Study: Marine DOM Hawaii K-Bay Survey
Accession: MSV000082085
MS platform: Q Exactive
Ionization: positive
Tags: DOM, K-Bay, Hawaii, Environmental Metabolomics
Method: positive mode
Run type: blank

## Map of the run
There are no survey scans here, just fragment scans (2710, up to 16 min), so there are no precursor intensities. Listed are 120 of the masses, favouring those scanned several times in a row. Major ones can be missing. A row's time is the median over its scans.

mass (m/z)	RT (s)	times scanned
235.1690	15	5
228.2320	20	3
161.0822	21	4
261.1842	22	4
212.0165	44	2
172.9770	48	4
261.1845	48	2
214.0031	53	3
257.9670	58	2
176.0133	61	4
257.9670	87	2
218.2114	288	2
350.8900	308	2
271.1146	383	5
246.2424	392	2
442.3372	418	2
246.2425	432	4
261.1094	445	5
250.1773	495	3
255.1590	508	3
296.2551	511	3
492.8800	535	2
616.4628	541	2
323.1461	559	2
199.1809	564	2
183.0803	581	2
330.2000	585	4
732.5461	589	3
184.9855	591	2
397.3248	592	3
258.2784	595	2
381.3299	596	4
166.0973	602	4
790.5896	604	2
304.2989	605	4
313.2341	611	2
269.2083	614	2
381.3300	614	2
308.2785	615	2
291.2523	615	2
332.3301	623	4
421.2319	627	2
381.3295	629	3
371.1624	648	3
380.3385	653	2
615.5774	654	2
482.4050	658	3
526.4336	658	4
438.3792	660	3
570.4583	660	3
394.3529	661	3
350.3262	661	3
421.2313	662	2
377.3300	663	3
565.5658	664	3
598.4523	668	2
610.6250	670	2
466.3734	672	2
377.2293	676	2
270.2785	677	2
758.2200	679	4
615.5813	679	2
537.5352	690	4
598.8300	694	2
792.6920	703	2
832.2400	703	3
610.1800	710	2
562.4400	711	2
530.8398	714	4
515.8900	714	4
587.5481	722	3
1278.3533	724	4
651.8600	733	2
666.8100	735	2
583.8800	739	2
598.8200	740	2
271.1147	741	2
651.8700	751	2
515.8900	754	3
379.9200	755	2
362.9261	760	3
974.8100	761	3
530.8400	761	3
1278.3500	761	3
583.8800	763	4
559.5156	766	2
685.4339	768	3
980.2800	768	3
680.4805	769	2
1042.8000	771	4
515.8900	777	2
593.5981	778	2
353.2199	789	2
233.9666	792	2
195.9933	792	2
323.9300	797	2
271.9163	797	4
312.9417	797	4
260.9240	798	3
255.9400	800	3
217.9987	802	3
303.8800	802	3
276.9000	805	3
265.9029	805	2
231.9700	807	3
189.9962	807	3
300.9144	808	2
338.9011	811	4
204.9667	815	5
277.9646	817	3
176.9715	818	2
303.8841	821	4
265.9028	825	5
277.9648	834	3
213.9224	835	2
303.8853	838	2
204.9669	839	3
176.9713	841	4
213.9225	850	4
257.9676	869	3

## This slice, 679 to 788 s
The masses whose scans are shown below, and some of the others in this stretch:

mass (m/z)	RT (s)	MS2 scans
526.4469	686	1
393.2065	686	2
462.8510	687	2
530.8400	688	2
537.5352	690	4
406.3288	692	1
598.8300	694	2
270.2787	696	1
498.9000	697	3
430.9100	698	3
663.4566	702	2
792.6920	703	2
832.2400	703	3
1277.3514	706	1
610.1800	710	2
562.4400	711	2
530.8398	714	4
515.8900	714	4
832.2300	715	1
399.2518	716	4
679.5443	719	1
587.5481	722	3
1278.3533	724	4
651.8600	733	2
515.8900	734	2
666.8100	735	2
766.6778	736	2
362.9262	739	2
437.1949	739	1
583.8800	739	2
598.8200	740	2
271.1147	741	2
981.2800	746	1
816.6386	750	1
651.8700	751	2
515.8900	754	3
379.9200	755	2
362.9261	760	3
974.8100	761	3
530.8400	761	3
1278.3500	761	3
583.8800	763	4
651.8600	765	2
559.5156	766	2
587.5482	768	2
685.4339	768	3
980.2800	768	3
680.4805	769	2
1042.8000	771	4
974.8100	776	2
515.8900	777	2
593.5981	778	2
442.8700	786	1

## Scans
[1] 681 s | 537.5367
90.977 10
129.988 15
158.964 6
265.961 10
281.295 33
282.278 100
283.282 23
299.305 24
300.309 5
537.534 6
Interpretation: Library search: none. Candidate ion formulas, none certain: C34H69N2O2+ 0.38.

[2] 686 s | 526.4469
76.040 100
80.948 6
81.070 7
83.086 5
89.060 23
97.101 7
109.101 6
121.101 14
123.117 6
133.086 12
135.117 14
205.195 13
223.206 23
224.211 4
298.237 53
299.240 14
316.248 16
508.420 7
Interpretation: Likely formula C31H59NO5 ([M+H]+, ion C31H60NO5+). Estimated probability 0.96. Likely class: Carboxylic acids and derivatives.
Structure candidates for C31H59NO5 [M+H]+, most likely first:
  7% 2-(8-tetradecanoyloxypentadecanoylamino)acetic acid, CCCCCCCCCCCCCC(=O)OC(CCCCCCC)CCCCCCC(=O)NCC(=O)O
  3% CC(C)CCCCCCCCCCC(=O)OC(CCCCCCCCCC(C)C)CC(=O)NCC(=O)O (in silico)
  90% not listed

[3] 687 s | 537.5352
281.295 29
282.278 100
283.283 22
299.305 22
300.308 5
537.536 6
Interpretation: Assigned ions: 282.278 C18H36NO+, 281.295 C18H37N2+. [M+H]+ of C34H68N2O2; a weak lead is N-[2-(hexadecanoylamino)ethyl]hexadecanamide, CCCCCCCCCCCCCCCC(=O)NCCNC(=O)CCCCCCCCCCCCCCC or something close to it. Estimated probability 0.68. Likely class: Fatty Acyls.

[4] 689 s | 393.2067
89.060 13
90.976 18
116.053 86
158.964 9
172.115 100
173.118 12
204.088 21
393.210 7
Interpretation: Assigned product ions: 204.088 C9H18NS2+, 172.115 C9H18NS+, 116.053 C5H10NS+. Best ion formula, uncertain: C18H37N2OS3+. Estimated probability 0.53.

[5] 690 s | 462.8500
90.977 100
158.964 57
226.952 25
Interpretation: Probably not a sample metabolite as such: salt cluster ion, C4H8O10Cl2Na6K+. Estimated probability 0.87.

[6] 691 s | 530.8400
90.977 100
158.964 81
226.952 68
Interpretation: Probably not a sample metabolite as such: salt cluster ion, C5H9O12Cl2Na7K+. Estimated probability 0.85.

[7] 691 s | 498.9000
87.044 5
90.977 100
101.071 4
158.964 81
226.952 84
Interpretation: Likely salt cluster ion. Estimated probability 0.96.

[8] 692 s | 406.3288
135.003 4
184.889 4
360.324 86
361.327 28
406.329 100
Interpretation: Likely formula C23H45NO3 ([M+Na]+, ion C23H45NNaO3+). This ion alone may not settle the call. Estimated probability 0.92.

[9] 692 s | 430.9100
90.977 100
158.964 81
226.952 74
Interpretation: Likely salt cluster ion. Estimated probability 0.80.

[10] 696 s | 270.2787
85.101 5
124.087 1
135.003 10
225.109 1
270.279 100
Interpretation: Composition C17H36NO+; not identified further. This scan alone may not settle the call.

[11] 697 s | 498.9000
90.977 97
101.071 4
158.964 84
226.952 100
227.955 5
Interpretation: Likely salt cluster ion. Estimated probability 0.96.

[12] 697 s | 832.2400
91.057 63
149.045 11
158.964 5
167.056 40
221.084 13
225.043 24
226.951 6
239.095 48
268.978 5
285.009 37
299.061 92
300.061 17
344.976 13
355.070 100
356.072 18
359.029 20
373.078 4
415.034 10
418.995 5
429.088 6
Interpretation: Likely siloxane background ion. Estimated probability 0.95.

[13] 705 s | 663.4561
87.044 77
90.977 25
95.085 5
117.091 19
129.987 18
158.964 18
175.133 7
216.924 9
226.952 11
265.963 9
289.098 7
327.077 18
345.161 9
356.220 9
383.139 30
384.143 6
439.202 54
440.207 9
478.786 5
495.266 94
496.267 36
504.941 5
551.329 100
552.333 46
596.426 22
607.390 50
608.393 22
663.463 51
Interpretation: Fragments: 607.390 C38H56O4P+, 551.329 C34H48O4P+, 495.266 C30H40O4P+, 439.202 C26H32O4P+, 383.139 C22H24O4P+, 327.077 C18H16O4P+. Level 3: C42H63O4P | [M+H]+ | Tris(2,4-di-tert-butylphenyl)phosphate or isomer | CC(C)(C)c1ccc(OP(=O)(Oc2ccc(C(C)(C)C)cc2C(C)(C)C)Oc2ccc(C(C)(C)C)cc2C(C)(C)C)c(C(C)(C)C)c1. (Organic phosphoric acids and derivatives)

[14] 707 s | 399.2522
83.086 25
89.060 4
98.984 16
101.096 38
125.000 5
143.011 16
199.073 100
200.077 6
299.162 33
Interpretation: Assigned product ions: 299.162 C12H28O6P+, 199.073 C6H16O5P+, 143.011 C2H8O5P+, 101.096 C6H13O+, 98.984 H4O4P+, 83.086 C6H11+. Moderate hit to Tri(butoxyethyl)phosphate, CCCCOCCOP(=O)(OCCOCCCC)OCCOCCCC; C18H39O7P as [M+H]+. The formula is firmer than the structure. Compound class: Organic acids and derivatives > Organic phosphoric acids and derivatives.

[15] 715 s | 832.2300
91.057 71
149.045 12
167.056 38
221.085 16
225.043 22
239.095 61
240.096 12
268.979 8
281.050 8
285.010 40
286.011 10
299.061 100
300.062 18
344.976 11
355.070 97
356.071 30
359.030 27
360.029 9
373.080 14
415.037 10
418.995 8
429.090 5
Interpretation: Likely siloxane background ion. Estimated probability 0.95.

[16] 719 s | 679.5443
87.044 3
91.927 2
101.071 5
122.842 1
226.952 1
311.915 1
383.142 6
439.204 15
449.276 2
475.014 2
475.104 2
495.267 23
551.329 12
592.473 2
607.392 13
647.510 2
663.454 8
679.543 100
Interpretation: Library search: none. No confident formula.

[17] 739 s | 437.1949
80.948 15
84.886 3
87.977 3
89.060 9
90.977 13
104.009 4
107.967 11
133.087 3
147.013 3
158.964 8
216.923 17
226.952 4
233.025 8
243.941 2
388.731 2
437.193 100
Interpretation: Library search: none. No confident formula.

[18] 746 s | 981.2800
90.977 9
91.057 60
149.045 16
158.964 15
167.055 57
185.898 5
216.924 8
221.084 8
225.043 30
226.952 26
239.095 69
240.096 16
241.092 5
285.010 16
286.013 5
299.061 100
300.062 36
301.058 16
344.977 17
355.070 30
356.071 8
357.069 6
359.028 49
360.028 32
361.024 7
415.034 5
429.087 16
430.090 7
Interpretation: Likely siloxane background ion. Estimated probability 0.95.

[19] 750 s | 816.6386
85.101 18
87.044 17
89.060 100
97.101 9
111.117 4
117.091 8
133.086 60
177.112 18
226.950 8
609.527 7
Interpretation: Assigned ions: 177.112 C8H17O4+, 133.086 C6H13O3+, 89.060 C4H9O2+. Likely formula C42H86O13 ([M+NH4]+, ion C42H90NO13+). Estimated probability 0.95. Likely class: Organooxygen compounds.
Structure candidates for C42H86O13 [M+NH4]+, most likely first:
  48% CCCCCCCCCCCCCCCCCCOCCOCCOCCOCCOCCOCCOCCOCCOCCOCCOCCOCCO
  3% CCCCCCCCC(CCCCCCCC)COCCOCCOCCOCCOCCOCCOCCOCCOCCOCCOCCOCCO
  49% not listed

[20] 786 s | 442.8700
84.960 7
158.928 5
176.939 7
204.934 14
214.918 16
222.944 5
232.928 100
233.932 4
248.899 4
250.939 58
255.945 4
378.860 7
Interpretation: Likely inorganic or metal-containing ion. Estimated probability 0.80.

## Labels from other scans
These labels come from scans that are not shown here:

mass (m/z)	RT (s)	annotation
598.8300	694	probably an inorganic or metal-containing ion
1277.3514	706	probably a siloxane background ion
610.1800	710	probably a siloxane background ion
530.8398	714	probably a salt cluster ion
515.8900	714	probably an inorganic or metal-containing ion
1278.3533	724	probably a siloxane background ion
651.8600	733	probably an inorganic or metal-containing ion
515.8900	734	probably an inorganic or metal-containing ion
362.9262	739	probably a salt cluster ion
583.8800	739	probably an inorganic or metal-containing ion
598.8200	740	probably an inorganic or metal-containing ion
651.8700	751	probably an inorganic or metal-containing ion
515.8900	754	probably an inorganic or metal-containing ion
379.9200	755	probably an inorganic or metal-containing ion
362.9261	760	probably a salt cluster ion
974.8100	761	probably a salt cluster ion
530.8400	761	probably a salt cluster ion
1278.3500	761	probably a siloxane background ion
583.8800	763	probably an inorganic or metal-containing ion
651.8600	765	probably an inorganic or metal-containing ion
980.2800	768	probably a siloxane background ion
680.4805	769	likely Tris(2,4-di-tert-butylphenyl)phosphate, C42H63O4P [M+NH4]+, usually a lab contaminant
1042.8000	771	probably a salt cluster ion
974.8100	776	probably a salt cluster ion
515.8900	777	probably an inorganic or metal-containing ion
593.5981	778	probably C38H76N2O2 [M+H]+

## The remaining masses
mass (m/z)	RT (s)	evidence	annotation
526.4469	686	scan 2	probably C31H59NO5 [M+H]+
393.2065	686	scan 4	tentatively C18H37N2OS3+
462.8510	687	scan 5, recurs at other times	probably a salt cluster ion (perhaps background, or a peak's tail)
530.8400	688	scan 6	probably a salt cluster ion
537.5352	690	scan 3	tentatively N-[2-(hexadecanoylamino)ethyl]hexadecanamide or an isomer, C34H68N2O2 [M+H]+, usually a lab contaminant
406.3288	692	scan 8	probably C23H45NO3 [M+Na]+
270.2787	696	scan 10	probably C17H36NO+
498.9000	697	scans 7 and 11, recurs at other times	probably a salt cluster ion (perhaps background, or a peak's tail)
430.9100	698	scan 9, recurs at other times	probably a salt cluster ion (perhaps background, or a peak's tail)
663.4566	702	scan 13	tentatively Tris(2,4-di-tert-butylphenyl)phosphate or an isomer, C42H63O4P [M+H]+, usually a lab contaminant
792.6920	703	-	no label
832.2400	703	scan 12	probably a siloxane background ion
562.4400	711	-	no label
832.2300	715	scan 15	probably a siloxane background ion
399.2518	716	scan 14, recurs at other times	tentatively Tri(butoxyethyl)phosphate or an isomer, C18H39O7P [M+H]+, usually a lab contaminant (perhaps background, or a peak's tail)
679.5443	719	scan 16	no label
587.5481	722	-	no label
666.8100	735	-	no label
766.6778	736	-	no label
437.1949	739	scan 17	no label
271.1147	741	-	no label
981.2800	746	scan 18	probably a siloxane background ion
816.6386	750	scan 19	probably C42H86O13 [M+NH4]+
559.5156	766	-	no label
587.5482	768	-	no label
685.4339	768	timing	probably [M+Na]+ of the molecule that gives 680.4805 (likely Tris(2,4-di-tert-butylphenyl)phosphate), usually a lab contaminant
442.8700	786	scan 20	probably an inorganic or metal-containing ion

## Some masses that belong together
- At 769 s, 2 masses probably come from one molecule, likely Tris(2,4-di-tert-butylphenyl)phosphate (C42H63O4P), usually a lab contaminant: 680.4805 [M+NH4]+ and 685.4339 [M+Na]+.